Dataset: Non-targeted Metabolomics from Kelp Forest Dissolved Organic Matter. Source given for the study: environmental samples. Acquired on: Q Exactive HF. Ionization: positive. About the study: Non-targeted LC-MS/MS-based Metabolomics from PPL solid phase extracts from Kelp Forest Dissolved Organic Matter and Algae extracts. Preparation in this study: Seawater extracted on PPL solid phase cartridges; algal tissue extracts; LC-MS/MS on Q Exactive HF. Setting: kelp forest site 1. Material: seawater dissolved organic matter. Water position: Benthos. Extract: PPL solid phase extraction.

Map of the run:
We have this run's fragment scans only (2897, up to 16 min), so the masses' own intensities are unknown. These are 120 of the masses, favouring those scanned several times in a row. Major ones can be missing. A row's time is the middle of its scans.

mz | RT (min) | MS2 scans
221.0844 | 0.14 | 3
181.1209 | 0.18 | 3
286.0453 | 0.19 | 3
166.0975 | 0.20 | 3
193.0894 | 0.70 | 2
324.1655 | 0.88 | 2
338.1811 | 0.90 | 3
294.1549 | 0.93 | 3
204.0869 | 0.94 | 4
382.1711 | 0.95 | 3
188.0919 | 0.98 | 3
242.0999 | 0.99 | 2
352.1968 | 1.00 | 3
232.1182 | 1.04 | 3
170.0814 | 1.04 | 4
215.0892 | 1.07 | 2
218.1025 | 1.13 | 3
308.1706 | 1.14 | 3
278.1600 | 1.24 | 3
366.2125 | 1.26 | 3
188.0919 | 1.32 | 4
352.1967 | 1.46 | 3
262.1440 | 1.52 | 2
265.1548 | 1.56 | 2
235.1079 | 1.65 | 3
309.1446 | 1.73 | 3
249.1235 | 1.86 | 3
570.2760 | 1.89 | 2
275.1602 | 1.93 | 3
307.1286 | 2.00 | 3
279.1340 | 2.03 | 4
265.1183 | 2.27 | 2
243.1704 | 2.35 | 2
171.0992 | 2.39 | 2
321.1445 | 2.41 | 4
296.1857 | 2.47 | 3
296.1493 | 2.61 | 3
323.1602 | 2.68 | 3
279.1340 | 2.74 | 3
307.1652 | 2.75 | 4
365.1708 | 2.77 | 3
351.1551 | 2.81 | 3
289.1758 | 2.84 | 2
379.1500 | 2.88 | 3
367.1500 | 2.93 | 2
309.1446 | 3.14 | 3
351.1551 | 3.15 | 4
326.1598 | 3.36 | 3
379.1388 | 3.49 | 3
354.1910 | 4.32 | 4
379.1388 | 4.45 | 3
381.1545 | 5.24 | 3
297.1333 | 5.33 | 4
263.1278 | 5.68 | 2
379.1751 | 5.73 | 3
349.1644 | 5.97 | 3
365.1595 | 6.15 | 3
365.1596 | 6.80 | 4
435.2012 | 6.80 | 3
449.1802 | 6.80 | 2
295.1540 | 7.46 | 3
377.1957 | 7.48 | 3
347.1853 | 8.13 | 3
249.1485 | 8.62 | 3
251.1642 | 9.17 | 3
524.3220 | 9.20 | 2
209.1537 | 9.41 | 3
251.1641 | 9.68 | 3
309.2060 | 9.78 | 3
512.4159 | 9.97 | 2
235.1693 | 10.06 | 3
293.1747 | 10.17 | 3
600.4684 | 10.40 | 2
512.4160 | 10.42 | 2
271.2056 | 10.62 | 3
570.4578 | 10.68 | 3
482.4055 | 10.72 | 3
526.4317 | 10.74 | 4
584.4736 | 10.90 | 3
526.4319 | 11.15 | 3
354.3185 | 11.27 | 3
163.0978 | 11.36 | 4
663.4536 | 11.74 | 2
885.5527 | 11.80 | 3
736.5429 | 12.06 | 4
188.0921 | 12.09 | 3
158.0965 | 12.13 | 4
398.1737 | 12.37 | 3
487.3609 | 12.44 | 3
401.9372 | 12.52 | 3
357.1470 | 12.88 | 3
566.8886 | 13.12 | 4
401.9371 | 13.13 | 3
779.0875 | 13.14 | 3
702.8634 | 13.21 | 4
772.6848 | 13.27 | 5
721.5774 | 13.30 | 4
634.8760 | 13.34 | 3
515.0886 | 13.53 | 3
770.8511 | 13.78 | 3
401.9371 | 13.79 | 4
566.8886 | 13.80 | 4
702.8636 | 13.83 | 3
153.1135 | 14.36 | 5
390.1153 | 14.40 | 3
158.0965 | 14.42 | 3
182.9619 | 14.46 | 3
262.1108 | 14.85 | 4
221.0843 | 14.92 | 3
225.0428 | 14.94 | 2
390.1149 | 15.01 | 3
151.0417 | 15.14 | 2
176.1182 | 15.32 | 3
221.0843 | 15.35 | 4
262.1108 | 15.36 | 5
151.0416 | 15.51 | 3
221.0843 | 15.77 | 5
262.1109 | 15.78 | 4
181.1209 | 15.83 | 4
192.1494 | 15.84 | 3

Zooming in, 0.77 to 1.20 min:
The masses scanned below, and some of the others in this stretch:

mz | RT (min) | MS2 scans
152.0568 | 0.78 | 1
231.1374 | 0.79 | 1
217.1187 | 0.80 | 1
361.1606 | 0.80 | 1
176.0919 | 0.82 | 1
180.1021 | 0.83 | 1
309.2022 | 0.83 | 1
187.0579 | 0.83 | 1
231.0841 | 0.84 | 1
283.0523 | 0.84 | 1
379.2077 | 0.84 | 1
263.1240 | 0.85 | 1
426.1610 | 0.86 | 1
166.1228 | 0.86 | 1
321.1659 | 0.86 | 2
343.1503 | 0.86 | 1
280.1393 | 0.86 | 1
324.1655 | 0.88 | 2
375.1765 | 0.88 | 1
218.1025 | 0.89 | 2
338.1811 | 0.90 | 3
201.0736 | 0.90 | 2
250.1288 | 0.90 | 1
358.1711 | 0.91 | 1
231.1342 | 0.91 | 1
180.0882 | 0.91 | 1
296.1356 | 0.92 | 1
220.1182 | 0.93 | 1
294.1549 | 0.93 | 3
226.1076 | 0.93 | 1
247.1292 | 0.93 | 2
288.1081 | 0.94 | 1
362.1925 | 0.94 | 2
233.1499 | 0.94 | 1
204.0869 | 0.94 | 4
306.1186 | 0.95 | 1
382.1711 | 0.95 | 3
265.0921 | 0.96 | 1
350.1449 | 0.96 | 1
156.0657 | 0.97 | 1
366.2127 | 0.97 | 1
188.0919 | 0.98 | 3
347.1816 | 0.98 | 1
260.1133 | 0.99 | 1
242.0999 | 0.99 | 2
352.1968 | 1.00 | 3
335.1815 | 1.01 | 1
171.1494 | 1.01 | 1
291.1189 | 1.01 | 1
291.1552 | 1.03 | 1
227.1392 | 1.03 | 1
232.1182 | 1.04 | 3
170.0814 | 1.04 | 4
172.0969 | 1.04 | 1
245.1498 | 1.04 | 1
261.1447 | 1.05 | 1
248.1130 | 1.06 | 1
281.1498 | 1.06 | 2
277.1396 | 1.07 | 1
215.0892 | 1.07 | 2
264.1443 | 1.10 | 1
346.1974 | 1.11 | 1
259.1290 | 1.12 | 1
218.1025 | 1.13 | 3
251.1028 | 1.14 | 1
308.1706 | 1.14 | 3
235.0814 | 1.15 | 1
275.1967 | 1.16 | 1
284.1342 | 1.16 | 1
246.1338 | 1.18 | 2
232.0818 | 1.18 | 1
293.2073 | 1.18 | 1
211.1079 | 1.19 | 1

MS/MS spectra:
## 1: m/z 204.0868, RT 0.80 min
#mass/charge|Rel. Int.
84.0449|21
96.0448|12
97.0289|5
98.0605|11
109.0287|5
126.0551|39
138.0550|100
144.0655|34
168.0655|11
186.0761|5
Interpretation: Ion formula C8H14NO5+; adduct and structure open. (p = 1.00). Class: Organooxygen compounds. May be an in-source fragment.
Fragment ions: 84.0449 = C4H6NO+; 96.0448 = C5H6NO+; 97.0289 = C5H5O2+; 98.0605 = C5H8NO+; 109.0287 = C6H5O2+; 126.0551 = C6H8NO2+ (loss of C2H6O3); 138.0550 = C7H8NO2+; 144.0655 = C6H10NO3+ (loss of C2H4O2); 168.0655 = C8H10NO3+ (loss of 2 H2O); 186.0761 = C8H12NO4+ (loss of H2O)

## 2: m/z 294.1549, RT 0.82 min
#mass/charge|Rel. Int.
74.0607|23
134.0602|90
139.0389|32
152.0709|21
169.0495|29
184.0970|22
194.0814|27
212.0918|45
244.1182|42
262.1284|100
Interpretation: C12H24NO7+; most likely C12H23NO7 as [M+H]+. No structure assigned. (p = 0.92). Class: Organooxygen compounds.
Fragment ions: 74.0607 = C3H8NO+; 134.0602 = C8H8NO+; 139.0389 = C7H7O3+; 152.0709 = C8H10NO2+; 184.0970 = C9H14NO3+; 194.0814 = C10H12NO3+; 212.0918 = C10H14NO4+; 244.1182 = C11H18NO5+; 262.1284 = C11H20NO6+ (loss of CH4O)

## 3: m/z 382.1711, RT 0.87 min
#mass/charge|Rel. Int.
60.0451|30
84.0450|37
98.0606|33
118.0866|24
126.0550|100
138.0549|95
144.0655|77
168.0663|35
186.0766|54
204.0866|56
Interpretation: Tentatively alpha-Fucp-(1->3)-GlcpNAcOMe, COC1OC(CO)C(O)C(OC2OC(C)C(O)C(O)C2O)C1NC(C)=O or a related isomer (C15H27NO10, [M+H]+). (p = 0.50). Class: Organooxygen compounds.
Fragment ions: 60.0451 = C2H6NO+; 84.0450 = C4H6NO+; 98.0606 = C5H8NO+; 118.0866 = C5H12NO2+; 126.0550 = C6H8NO2+; 138.0549 = C7H8NO2+; 144.0655 = C6H10NO3+; 168.0663 = C8H10NO3+; 186.0766 = C8H12NO4+; 204.0866 = C8H14NO5+

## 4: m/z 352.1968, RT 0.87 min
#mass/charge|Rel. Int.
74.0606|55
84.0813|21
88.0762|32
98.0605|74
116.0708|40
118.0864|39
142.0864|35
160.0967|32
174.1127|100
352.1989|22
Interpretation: C15H30NO8+; most likely C15H29NO8 as [M+H]+. No structure assigned. (p = 0.97). Class: Organooxygen compounds.
Fragment ions: 74.0606 = C3H8NO+; 84.0813 = C5H10N+; 88.0762 = C4H10NO+; 98.0605 = C5H8NO+; 116.0708 = C5H10NO2+; 118.0864 = C5H12NO2+; 142.0864 = C7H12NO2+; 160.0967 = C7H14NO3+; 174.1127 = C8H16NO3+; 352.1989 = C15H30NO8+ precursor

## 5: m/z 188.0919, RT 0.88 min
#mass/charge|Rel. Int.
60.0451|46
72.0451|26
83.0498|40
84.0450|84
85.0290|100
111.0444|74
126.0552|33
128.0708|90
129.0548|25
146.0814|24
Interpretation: Ion formula C8H14NO4+; adduct and structure open. (p = 1.00). Class: Organooxygen compounds. May be an in-source fragment.
Fragment ions: 60.0451 = C2H6NO+; 72.0451 = C3H6NO+; 83.0498 = C5H7O+; 84.0450 = C4H6NO+; 85.0290 = C4H5O2+; 111.0444 = C6H7O2+ (loss of C2H7NO2); 126.0552 = C6H8NO2+ (loss of C2H6O2); 128.0708 = C6H10NO2+ (loss of C2H4O2); 129.0548 = C6H9O3+ (loss of C2H5NO); 146.0814 = C6H12NO3+ (loss of C2H2O)

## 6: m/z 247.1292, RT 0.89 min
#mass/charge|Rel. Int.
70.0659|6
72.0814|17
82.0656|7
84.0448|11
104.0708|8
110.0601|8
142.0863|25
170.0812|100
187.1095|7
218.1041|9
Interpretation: Ion formula probably C10H19N2O5+. (p = 0.57).
Fragment ions: 70.0659 = C4H8N+; 72.0814 = C4H10N+; 82.0656 = C5H8N+; 84.0448 = C4H6NO+; 104.0708 = C4H10NO2+; 110.0601 = C6H8NO+; 142.0863 = C7H12NO2+; 170.0812 = C8H12NO3+ (loss of C2H7NO2)

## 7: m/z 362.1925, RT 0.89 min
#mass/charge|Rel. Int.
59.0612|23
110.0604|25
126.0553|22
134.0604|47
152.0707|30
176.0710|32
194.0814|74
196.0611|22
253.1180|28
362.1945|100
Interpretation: Ion formula probably C15H28N3O7+. Another ion of the same compound would help confirm this. (p = 0.86).
Fragment ions: 59.0612 = C2H7N2+; 110.0604 = C6H8NO+; 126.0553 = C6H8NO2+; 134.0604 = C8H8NO+; 152.0707 = C8H10NO2+; 176.0710 = C10H10NO2+; 194.0814 = C10H12NO3+; 196.0611 = C9H10NO4+; 253.1180 = C12H17N2O4+; 362.1945 = C15H28N3O7+ precursor

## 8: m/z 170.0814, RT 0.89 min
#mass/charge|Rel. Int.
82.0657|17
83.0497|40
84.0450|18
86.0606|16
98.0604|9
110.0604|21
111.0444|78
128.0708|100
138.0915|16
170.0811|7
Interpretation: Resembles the [M+H]+ spectrum of 2-Acetamidophenol (CC(=O)Nc1ccccc1O, m/z 152.0706); the precursor differs by +H2O. That gives C8H12NO3+. Most simply water added: a hydrated form, or a less dehydrated ion of the same compound, position undetermined. Treat the relationship as a lead only.
Fragment ions: 82.0657 = C5H8N+ (loss of C3H4O3); 83.0497 = C5H7O+ (loss of C3H5NO2); 98.0604 = C5H8NO+ (loss of C3H4O2); 110.0604 = C6H8NO+ (loss of C2H4O2); 111.0444 = C6H7O2+ (loss of C2H5NO); 128.0708 = C6H10NO2+ (loss of C2H2O); 170.0811 = C8H12NO3+ precursor

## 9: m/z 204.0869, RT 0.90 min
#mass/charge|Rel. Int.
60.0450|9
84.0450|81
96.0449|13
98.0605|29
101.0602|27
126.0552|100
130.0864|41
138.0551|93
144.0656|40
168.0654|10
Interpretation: [M+H-H2O]+ of C8H15NO6; probably N-acetylglucosamine, CC(=O)NC1C(O)OC(CO)C(O)C1O or a near isomer. (p = 0.76). Class: Organooxygen compounds.
Chance of each structure for C8H15NO6 [M+H-H2O]+: N-acetylglucosamine, CC(=O)NC1C(O)OC(CO)C(O)C1O, p=0.44; N-Acetyl-D-Mannosamine, CC(=O)NC(C=O)C(O)C(O)C(O)CO, p=0.05; something else, p=0.51
Fragment ions: 60.0450 = C2H6NO+; 84.0450 = C4H6NO+; 96.0449 = C5H6NO+; 98.0605 = C5H8NO+; 101.0602 = C5H9O2+; 126.0552 = C6H8NO2+ (loss of C2H6O3); 130.0864 = C6H12NO2+ (loss of C2H2O3); 138.0551 = C7H8NO2+; 144.0656 = C6H10NO3+ (loss of C2H4O2); 168.0654 = C8H10NO3+ (loss of 2 H2O)

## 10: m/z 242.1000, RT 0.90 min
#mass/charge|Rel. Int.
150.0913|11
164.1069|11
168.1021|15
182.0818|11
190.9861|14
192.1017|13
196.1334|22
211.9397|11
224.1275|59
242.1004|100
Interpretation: Ion formula C9H17NNaO5+; adduct and structure open. Another ion of the same compound would help confirm this.

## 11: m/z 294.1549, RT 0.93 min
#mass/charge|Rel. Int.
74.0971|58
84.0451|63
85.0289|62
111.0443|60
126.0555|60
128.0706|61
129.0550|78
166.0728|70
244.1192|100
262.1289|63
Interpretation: Ion formula probably C12H24NO7+. (p = 0.57).
Chance of each structure for C12H23NO7 [M+H]+: COC1OC(C)C(NC(=O)C(O)CCO)C(O)C1OC, p=0.20; COC1OC(CO)C(O)C(O)C1CC1NCC(O)C1O, p=0.14; COC1OC(C)C(NC(=O)C(O)CCO)C(OC)C1O, p=0.05; something else, p=0.61
Fragment ions: 74.0971 = C4H12N+; 84.0451 = C4H6NO+; 85.0289 = C4H5O2+; 111.0443 = C6H7O2+; 126.0555 = C6H8NO2+; 128.0706 = C6H10NO2+; 129.0550 = C6H9O3+; 244.1192 = C11H18NO5+; 262.1289 = C11H20NO6+ (loss of CH4O)

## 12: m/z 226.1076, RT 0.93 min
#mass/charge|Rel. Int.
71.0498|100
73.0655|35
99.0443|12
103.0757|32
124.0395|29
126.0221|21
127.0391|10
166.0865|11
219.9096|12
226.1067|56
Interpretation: C11H16NO4+; most likely C11H15NO4 as [M+H]+. No structure assigned. (p = 0.83). Class: Pyridines and derivatives.
Fragment ions: 71.0498 = C4H7O+; 73.0655 = C4H9O+; 99.0443 = C5H7O2+; 103.0757 = C5H11O2+; 124.0395 = C6H6NO2+; 127.0391 = C6H7O3+ (loss of C5H9NO); 166.0865 = C9H12NO2+ (loss of C2H4O2); 226.1067 = C11H16NO4+ precursor

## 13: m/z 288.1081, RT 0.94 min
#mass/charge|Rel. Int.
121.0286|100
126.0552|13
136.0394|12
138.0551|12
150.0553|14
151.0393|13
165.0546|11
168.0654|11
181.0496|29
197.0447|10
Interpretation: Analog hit: N-acetylneuraminate | CC(=O)NC1C(O)CC(O)(C(=O)O)OC1C(O)C(O)CO | [M+H-2H2O]+ | delta +14.0157 | +CH2. That gives C12H18NO7+. Reads as one more CH2 (methylated form or homolog). The scaffold is a hypothesis.
Fragment ions: 121.0286 = C7H5O2+; 126.0552 = C6H8NO2+; 136.0394 = C7H6NO2+; 138.0551 = C7H8NO2+; 150.0553 = C8H8NO2+; 151.0393 = C8H7O3+; 165.0546 = C9H9O3+; 168.0654 = C8H10NO3+; 181.0496 = C9H9O4+; 197.0447 = C9H9O5+ (loss of C3H9NO2)

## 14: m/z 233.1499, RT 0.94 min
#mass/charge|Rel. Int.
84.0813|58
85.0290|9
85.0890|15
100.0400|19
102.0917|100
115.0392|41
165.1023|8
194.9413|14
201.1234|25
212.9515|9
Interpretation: Ion formula probably C10H21N2O4+. (p = 0.78).
Fragment ions: 84.0813 = C5H10N+; 85.0290 = C4H5O2+; 100.0400 = C4H6NO2+; 102.0917 = C5H12NO+; 115.0392 = C5H7O3+; 165.1023 = C9H13N2O+; 201.1234 = C9H17N2O3+ (loss of CH4O)

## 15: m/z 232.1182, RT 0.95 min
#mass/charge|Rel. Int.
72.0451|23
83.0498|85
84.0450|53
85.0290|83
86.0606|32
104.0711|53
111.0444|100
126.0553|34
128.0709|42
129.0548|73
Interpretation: Ion formula C10H18NO5+; adduct and structure open. (p = 1.00).
Fragment ions: 72.0451 = C3H6NO+; 83.0498 = C5H7O+; 84.0450 = C4H6NO+; 85.0290 = C4H5O2+; 86.0606 = C4H8NO+; 104.0711 = C4H10NO2+; 111.0444 = C6H7O2+; 126.0553 = C6H8NO2+; 128.0709 = C6H10NO2+; 129.0548 = C6H9O3+

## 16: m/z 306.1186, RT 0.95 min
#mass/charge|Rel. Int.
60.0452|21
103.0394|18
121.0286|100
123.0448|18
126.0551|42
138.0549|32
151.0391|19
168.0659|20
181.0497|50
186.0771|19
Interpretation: Ion formula probably C12H20NO8+. (p = 0.84).
Chance of each structure: COC(=O)C1(O)CC(O)C(NC(C)=O)C(C(O)C(O)CO)O1 as [M+H-H2O]+, p=0.13; COC1(C(=O)O)C=CC(NC(C)=O)C(C(O)C(O)CO)O1 as [M+H]+, p=0.12; COC(=O)C1=CC(O)C(NC(C)=O)C(C(O)C(O)CO)O1 as [M+H]+, p=0.08; CC(=O)NC1C(O)OC(CO)C(OC(C)=O)C1OC(C)=O as [M+H]+, p=0.07; something else, p=0.60
Fragment ions: 60.0452 = C2H6NO+; 103.0394 = C4H7O3+; 121.0286 = C7H5O2+; 123.0448 = C7H7O2+; 126.0551 = C6H8NO2+; 138.0549 = C7H8NO2+; 151.0391 = C8H7O3+; 168.0659 = C8H10NO3+; 181.0497 = C9H9O4+; 186.0771 = C8H12NO4+

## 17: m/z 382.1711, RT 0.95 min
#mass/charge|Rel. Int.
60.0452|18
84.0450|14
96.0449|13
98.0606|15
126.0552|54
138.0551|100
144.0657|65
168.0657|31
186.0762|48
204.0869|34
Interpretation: C15H28NO10+; most likely C15H27NO10 as [M+H]+. No structure assigned. (p = 0.99). Class: Organooxygen compounds.
Fragment ions: 60.0452 = C2H6NO+; 84.0450 = C4H6NO+; 96.0449 = C5H6NO+; 98.0606 = C5H8NO+; 126.0552 = C6H8NO2+; 138.0551 = C7H8NO2+; 144.0657 = C6H10NO3+; 168.0657 = C8H10NO3+; 186.0762 = C8H12NO4+; 204.0869 = C8H14NO5+

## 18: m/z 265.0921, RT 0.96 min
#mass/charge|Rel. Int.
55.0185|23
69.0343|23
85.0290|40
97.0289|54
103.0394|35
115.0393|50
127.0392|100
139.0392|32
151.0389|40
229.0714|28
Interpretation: Ion formula C10H17O8+; adduct and structure open. (p = 1.00).
Fragment ions: 55.0185 = C3H3O+; 69.0343 = C4H5O+; 85.0290 = C4H5O2+; 97.0289 = C5H5O2+; 103.0394 = C4H7O3+; 115.0393 = C5H7O3+; 127.0392 = C6H7O3+; 139.0392 = C7H7O3+; 151.0389 = C8H7O3+; 229.0714 = C10H13O6+ (loss of 2 H2O)

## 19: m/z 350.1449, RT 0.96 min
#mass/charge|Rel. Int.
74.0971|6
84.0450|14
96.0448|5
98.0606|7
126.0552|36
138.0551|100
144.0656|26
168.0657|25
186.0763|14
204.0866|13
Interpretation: Ion formula C14H24NO9+; adduct and structure open. (p = 1.00).
Fragment ions: 74.0971 = C4H12N+; 84.0450 = C4H6NO+; 96.0448 = C5H6NO+; 98.0606 = C5H8NO+; 126.0552 = C6H8NO2+; 138.0551 = C7H8NO2+; 144.0656 = C6H10NO3+; 168.0657 = C8H10NO3+; 186.0763 = C8H12NO4+; 204.0866 = C8H14NO5+

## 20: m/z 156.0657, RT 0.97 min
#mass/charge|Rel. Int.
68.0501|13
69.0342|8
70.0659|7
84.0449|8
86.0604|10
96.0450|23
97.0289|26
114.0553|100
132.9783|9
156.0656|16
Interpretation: Ion formula C7H10NO3+; adduct and structure open. (p = 0.99).
Fragment ions: 68.0501 = C4H6N+ (loss of C3H4O3); 69.0342 = C4H5O+ (loss of C3H5NO2); 70.0659 = C4H8N+ (loss of C3H2O3); 84.0449 = C4H6NO+ (loss of C3H4O2); 86.0604 = C4H8NO+ (loss of C3H2O2); 96.0450 = C5H6NO+ (loss of C2H4O2); 97.0289 = C5H5O2+ (loss of C2H5NO); 114.0553 = C5H8NO2+ (loss of C2H2O); 156.0656 = C7H10NO3+ precursor

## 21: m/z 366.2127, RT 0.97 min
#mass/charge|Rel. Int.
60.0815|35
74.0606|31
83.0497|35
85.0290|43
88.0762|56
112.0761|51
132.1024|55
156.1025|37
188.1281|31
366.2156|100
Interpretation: Candidate ion formulas, none certain: C16H32NO8+, score 0.77. If C16H32NO8+: fragments: 188.1281 C9H18NO3+, 156.1025 C8H14NO2+, 85.0290 C4H5O2+, 83.0497 C5H7O+. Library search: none.

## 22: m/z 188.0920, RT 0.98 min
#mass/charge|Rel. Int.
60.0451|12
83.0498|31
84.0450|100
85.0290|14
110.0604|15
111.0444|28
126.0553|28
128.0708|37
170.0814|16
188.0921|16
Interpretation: Ion formula C8H14NO4+; adduct and structure open. (p = 1.00). Class: Organooxygen compounds. May be an in-source fragment.
Fragment ions: 60.0451 = C2H6NO+; 83.0498 = C5H7O+; 84.0450 = C4H6NO+; 85.0290 = C4H5O2+; 110.0604 = C6H8NO+ (loss of C2H6O3); 111.0444 = C6H7O2+ (loss of C2H7NO2); 126.0553 = C6H8NO2+ (loss of C2H6O2); 128.0708 = C6H10NO2+ (loss of C2H4O2); 170.0814 = C8H12NO3+ (loss of H2O); 188.0921 = C8H14NO4+ precursor

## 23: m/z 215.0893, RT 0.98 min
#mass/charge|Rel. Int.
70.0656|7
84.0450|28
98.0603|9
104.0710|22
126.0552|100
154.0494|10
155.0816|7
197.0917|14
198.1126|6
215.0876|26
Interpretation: Small ions: 155.0816 C7H11N2O2+, 104.0710 C4H10NO2+, 98.0603 C5H8NO+, 84.0450 C4H6NO+, 70.0656 C4H8N+. Possible markers: 84.0450 (glutamate or glutamine fragment). No formula scored well. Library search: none.

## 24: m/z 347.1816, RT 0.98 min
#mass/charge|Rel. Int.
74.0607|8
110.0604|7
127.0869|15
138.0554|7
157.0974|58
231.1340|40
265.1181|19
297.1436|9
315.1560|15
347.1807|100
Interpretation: Neutral losses: CH4O to 315.1560. Candidate ion formulas, none certain: C15H27N2O7+, score 0.67. If C15H27N2O7+: assigned product ions: 315.1560 C14H23N2O6+, 265.1181 C13H17N2O4+, 231.1340 C10H19N2O4+, 157.0974 C7H13N2O2+, 138.0554 C7H8NO2+, 127.0869 C6H11N2O+, 110.0604 C6H8NO+, 74.0607 C3H8NO+. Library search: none.

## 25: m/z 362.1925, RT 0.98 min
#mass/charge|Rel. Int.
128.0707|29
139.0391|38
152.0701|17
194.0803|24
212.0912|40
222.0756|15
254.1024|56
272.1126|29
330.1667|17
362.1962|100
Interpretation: Neutral losses: CH4O to 330.1667. Small ions: 139.0391 C7H7O3+, 128.0707 C6H10NO2+. No formula scored well. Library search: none.

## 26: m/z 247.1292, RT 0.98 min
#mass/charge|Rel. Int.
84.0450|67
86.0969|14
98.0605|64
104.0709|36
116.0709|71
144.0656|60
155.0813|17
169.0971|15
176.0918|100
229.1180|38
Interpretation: C10H19N2O5+; most likely C10H18N2O5 as [M+H]+. No structure assigned. (p = 0.97). Class: Carboxylic acids and derivatives.
Fragment ions: 84.0450 = C4H6NO+; 86.0969 = C5H12N+; 98.0605 = C5H8NO+; 104.0709 = C4H10NO2+; 116.0709 = C5H10NO2+; 144.0656 = C6H10NO3+; 155.0813 = C7H11N2O2+ (loss of C3H8O3); 169.0971 = C8H13N2O2+ (loss of C2H6O3); 176.0918 = C7H14NO4+ (loss of C3H5NO); 229.1180 = C10H17N2O4+ (loss of H2O)

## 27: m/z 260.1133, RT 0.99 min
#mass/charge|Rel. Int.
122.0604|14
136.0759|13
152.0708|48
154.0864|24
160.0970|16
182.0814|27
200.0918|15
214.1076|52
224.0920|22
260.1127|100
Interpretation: C11H18NO6+; most likely C11H17NO6 as [M+H]+. No structure assigned. (p = 0.97). Class: Carboxylic acids and derivatives.
Fragment ions: 122.0604 = C7H8NO+; 136.0759 = C8H10NO+; 152.0708 = C8H10NO2+; 154.0864 = C8H12NO2+; 160.0970 = C7H14NO3+; 182.0814 = C9H12NO3+ (loss of C2H6O3); 200.0918 = C9H14NO4+ (loss of C2H4O2); 214.1076 = C10H16NO4+ (loss of CH2O2); 224.0920 = C11H14NO4+ (loss of 2 H2O); 260.1127 = C11H18NO6+ precursor

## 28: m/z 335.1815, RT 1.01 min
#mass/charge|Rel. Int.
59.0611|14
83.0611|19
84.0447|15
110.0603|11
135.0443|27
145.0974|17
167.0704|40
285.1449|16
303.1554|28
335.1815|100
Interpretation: Ion formula probably C14H27N2O7+. (p = 0.51).
Fragment ions: 59.0611 = C2H7N2+; 83.0611 = C4H7N2+; 84.0447 = C4H6NO+; 110.0603 = C6H8NO+; 135.0443 = C8H7O2+; 145.0974 = C6H13N2O2+; 167.0704 = C9H11O3+; 285.1449 = C13H21N2O5+; 303.1554 = C13H23N2O6+ (loss of CH4O); 335.1815 = C14H27N2O7+ precursor

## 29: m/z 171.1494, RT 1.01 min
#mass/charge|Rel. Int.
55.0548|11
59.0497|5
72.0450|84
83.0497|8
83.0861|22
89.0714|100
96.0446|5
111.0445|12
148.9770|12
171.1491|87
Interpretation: C9H19N2O+; most likely C9H18N2O as [M+H]+. No structure assigned. (p = 0.88).
Chance of each structure for C9H18N2O [M+H]+: 3-Cyclohexyl-1,1-dimethylurea, CN(C)C(=O)NC1CCCCC1, p=0.14; something else, p=0.86
Fragment ions: 55.0548 = C4H7+; 59.0497 = C3H7O+; 72.0450 = C3H6NO+ (loss of C6H13N); 83.0497 = C5H7O+ (loss of C4H12N2); 83.0861 = C6H11+ (loss of C3H8N2O); 89.0714 = C3H9N2O+ (loss of C6H10); 171.1491 = C9H19N2O+ precursor

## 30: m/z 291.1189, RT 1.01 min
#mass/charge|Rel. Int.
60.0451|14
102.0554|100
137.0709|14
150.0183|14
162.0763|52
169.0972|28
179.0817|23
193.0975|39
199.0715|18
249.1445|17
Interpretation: C11H19N2O7+; most likely C11H18N2O7 as [M+H]+. No structure assigned. (p = 0.92). Class: Carboxylic acids and derivatives.
Fragment ions: 60.0451 = C2H6NO+; 102.0554 = C4H8NO2+; 137.0709 = C7H9N2O+; 150.0183 = C7H4NO3+; 162.0763 = C6H12NO4+; 169.0972 = C8H13N2O2+; 179.0817 = C9H11N2O2+; 193.0975 = C10H13N2O2+; 199.0715 = C8H11N2O4+ (loss of C3H8O3)

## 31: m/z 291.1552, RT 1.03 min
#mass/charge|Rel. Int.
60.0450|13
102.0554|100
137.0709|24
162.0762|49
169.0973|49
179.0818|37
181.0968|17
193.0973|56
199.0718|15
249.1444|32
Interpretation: Ion formula probably C12H23N2O6+. Another ion of the same compound would help confirm this. (p = 0.56).
Fragment ions: 60.0450 = C2H6NO+; 102.0554 = C4H8NO2+; 137.0709 = C7H9N2O+; 162.0762 = C6H12NO4+; 169.0973 = C8H13N2O2+; 179.0818 = C9H11N2O2+; 181.0968 = C9H13N2O2+; 193.0973 = C10H13N2O2+; 249.1444 = C10H21N2O5+ (loss of C2H2O)

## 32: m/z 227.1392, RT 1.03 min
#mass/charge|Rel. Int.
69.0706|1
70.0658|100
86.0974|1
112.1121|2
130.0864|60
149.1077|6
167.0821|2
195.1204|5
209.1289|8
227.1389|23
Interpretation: C11H19N2O3+; most likely C11H18N2O3 as [M+H]+. No structure assigned. (p = 0.97). Class: Carboxylic acids and derivatives.
Fragment ions: 70.0658 = C4H8N+; 130.0864 = C6H12NO2+ (loss of C5H7NO); 149.1077 = C9H13N2+ (loss of C2H6O3); 209.1289 = C11H17N2O2+ (loss of H2O); 227.1389 = C11H19N2O3+ precursor

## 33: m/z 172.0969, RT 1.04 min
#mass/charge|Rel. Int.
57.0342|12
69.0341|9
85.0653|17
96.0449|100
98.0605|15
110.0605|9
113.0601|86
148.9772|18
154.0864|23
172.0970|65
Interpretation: Ion formula C8H14NO3+; adduct and structure open. (p = 0.99).
Fragment ions: 57.0342 = C3H5O+; 69.0341 = C4H5O+; 85.0653 = C5H9O+ (loss of C3H5NO2); 96.0449 = C5H6NO+ (loss of C3H8O2); 98.0605 = C5H8NO+ (loss of C3H6O2); 110.0605 = C6H8NO+ (loss of C2H6O2); 113.0601 = C6H9O2+ (loss of C2H5NO); 154.0864 = C8H12NO2+ (loss of H2O); 172.0970 = C8H14NO3+ precursor

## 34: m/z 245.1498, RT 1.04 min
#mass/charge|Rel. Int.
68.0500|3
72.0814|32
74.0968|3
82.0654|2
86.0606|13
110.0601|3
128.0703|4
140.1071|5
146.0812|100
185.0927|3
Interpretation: C11H21N2O4+; most likely C11H20N2O4 as [M+H]+. No structure assigned. (p = 0.87). Class: Carboxylic acids and derivatives.
Fragment ions: 72.0814 = C4H10N+; 86.0606 = C4H8NO+; 128.0703 = C6H10NO2+; 140.1071 = C8H14NO+; 146.0812 = C6H12NO3+ (loss of C5H9NO)

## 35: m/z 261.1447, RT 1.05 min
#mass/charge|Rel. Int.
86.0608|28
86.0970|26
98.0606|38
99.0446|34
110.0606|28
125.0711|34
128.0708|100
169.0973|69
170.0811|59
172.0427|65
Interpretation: Ion formula probably C11H21N2O5+. (p = 0.53).
Fragment ions: 86.0608 = C4H8NO+; 86.0970 = C5H12N+; 98.0606 = C5H8NO+; 99.0446 = C5H7O2+; 110.0606 = C6H8NO+; 125.0711 = C6H9N2O+; 128.0708 = C6H10NO2+; 169.0973 = C8H13N2O2+ (loss of C3H8O3); 170.0811 = C8H12NO3+ (loss of C3H9NO2)

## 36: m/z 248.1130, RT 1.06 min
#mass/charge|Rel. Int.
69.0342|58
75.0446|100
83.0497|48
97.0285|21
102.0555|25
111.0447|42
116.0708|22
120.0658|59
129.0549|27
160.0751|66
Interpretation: Neutral losses: C5H8O4 to 116.0708, C6H10O4 to 102.0555. Small ions: 129.0549 C6H9O3+, 120.0658 C4H10NO3+, 116.0708 C5H10NO2+, 111.0447 C6H7O2+, 102.0555 C4H8NO2+, 97.0285 C5H5O2+, 83.0497 C5H7O+, 75.0446 C3H7O2+. No formula scored well. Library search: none.

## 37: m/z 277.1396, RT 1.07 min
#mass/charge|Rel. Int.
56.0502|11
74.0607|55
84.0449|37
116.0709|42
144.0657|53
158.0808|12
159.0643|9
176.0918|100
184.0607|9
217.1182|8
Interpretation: C11H21N2O6+; most likely C11H20N2O6 as [M+H]+. No structure assigned. (p = 0.97). Class: Carboxylic acids and derivatives.
Chance of each structure for C11H20N2O6 [M+H]+: COC(=O)CCC(NC(=O)C(N)C(C)O)C(=O)OC (in silico), p=0.13; something else, p=0.87
Fragment ions: 56.0502 = C3H6N+; 74.0607 = C3H8NO+; 84.0449 = C4H6NO+; 116.0709 = C5H10NO2+; 144.0657 = C6H10NO3+; 158.0808 = C7H12NO3+; 176.0918 = C7H14NO4+; 184.0607 = C8H10NO4+; 217.1182 = C9H17N2O4+ (loss of C2H4O2)

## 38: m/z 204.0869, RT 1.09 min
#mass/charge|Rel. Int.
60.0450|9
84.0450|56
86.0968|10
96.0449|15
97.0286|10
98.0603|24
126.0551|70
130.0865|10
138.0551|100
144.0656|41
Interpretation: [M+H-H2O]+ of C8H15NO6; probably N-acetylglucosamine, CC(=O)NC1C(O)OC(CO)C(O)C1O or a near isomer. (p = 0.75). Class: Organooxygen compounds.
Chance of each structure for C8H15NO6 [M+H-H2O]+: N-acetylglucosamine, CC(=O)NC1C(O)OC(CO)C(O)C1O, p=0.44; N-Acetyl-D-Mannosamine, CC(=O)NC(C=O)C(O)C(O)C(O)CO, p=0.05; something else, p=0.51
Fragment ions: 60.0450 = C2H6NO+; 84.0450 = C4H6NO+; 86.0968 = C5H12N+; 96.0449 = C5H6NO+; 97.0286 = C5H5O2+; 98.0603 = C5H8NO+; 126.0551 = C6H8NO2+ (loss of C2H6O3); 130.0865 = C6H12NO2+ (loss of C2H2O3); 138.0551 = C7H8NO2+; 144.0656 = C6H10NO3+ (loss of C2H4O2)

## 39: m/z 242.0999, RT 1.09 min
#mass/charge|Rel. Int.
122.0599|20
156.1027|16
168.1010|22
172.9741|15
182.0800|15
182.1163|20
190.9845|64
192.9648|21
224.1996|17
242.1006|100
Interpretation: Ion formula C9H17NNaO5+; adduct and structure open. Another ion of the same compound would help confirm this.

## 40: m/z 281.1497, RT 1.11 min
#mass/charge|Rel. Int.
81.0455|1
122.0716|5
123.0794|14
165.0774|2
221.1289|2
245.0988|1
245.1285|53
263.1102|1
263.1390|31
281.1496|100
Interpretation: Ion formula C14H21N2O4+; adduct and structure open. (p = 1.00).
Fragment ions: 245.1285 = C14H17N2O2+ (loss of 2 H2O); 263.1390 = C14H19N2O3+ (loss of H2O); 281.1496 = C14H21N2O4+ precursor

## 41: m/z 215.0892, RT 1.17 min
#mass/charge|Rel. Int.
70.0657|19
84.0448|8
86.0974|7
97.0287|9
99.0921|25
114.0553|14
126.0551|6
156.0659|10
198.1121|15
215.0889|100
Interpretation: Small ions: 156.0659 C7H10NO3+, 99.0921 C5H11N2+, 84.0448 C4H6NO+, 70.0657 C4H8N+. Possible markers: 84.0448 (glutamate or glutamine fragment), 70.0657 (proline immonium). No formula scored well. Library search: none.

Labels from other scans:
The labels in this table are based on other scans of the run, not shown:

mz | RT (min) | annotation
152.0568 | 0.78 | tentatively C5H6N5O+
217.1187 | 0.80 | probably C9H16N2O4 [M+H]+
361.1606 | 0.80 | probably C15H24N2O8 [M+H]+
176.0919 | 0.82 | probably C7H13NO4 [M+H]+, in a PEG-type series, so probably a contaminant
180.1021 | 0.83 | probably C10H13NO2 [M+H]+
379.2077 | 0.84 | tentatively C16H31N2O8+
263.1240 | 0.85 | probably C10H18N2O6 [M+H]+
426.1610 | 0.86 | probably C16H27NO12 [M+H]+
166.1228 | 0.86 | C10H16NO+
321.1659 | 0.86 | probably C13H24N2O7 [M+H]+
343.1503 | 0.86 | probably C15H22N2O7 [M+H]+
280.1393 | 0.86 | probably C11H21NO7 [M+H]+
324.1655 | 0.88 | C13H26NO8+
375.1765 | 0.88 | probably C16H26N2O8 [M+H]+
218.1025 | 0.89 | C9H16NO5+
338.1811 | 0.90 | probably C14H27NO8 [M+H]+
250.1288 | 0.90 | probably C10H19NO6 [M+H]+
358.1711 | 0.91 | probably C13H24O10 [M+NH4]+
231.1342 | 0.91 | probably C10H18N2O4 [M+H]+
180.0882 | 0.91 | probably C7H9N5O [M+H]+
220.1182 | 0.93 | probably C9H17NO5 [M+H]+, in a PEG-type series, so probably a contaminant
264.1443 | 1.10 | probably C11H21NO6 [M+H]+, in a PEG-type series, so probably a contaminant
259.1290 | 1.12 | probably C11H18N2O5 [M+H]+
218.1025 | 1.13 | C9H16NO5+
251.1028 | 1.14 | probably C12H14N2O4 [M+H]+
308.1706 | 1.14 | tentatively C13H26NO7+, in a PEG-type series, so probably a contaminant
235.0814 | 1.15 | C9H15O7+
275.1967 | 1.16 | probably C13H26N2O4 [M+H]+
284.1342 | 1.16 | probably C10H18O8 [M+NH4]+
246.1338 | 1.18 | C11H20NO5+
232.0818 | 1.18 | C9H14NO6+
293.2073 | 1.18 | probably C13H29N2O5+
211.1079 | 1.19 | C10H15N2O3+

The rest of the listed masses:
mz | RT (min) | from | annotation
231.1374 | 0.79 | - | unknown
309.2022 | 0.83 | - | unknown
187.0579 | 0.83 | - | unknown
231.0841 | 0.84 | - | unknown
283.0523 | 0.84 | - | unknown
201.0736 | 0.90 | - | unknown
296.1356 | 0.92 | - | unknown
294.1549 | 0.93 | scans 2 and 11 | probably C12H23NO7 [M+H]+
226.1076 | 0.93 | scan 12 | probably C11H15NO4 [M+H]+
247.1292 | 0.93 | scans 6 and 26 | probably C10H18N2O5 [M+H]+
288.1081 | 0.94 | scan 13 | C12H18NO7+
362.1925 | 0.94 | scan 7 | tentatively C15H28N3O7+
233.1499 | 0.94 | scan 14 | tentatively C10H21N2O4+
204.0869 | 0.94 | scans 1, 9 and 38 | likely N-acetylglucosamine or an isomer, C8H15NO6 [M+H-H2O]+
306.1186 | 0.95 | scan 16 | tentatively C12H20NO8+
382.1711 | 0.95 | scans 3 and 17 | tentatively alpha-Fucp-(1->3)-GlcpNAcOMe or an isomer, C15H27NO10 [M+H]+
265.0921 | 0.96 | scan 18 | C10H17O8+
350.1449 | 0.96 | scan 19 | C14H24NO9+
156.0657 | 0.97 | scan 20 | C7H10NO3+
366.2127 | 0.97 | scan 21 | unknown
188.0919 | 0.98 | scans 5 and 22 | C8H14NO4+
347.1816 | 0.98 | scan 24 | unknown
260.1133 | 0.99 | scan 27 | probably C11H17NO6 [M+H]+
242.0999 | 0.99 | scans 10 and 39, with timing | probably [M+Na]+ of the molecule that gives 220.1182 (C9H17NO5), in a PEG-type series, so probably a contaminant
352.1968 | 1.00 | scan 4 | probably C15H29NO8 [M+H]+, in a PEG-type series, so probably a contaminant
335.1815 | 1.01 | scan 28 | tentatively C14H27N2O7+
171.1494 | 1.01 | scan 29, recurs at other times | probably C9H18N2O [M+H]+ (perhaps background, or a peak's tail)
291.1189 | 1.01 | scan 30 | probably C11H18N2O7 [M+H]+
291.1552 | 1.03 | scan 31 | tentatively C12H23N2O6+
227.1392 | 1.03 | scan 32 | probably C11H18N2O3 [M+H]+
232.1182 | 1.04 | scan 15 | C10H18NO5+
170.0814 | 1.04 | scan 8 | C8H12NO3+
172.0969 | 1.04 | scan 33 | C8H14NO3+
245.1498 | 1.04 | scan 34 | probably C11H20N2O4 [M+H]+
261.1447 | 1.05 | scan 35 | tentatively C11H21N2O5+
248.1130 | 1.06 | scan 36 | unknown
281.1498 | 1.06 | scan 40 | C14H21N2O4+
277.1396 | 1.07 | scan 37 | probably C11H20N2O6 [M+H]+
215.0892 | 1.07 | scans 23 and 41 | unknown
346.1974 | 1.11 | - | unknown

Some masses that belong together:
- At 0.93 min, 2 masses probably come from one molecule, C9H17NO5, in a PEG-type series, so probably a contaminant: 220.1182 [M+H]+ and 242.0999 [M+Na]+.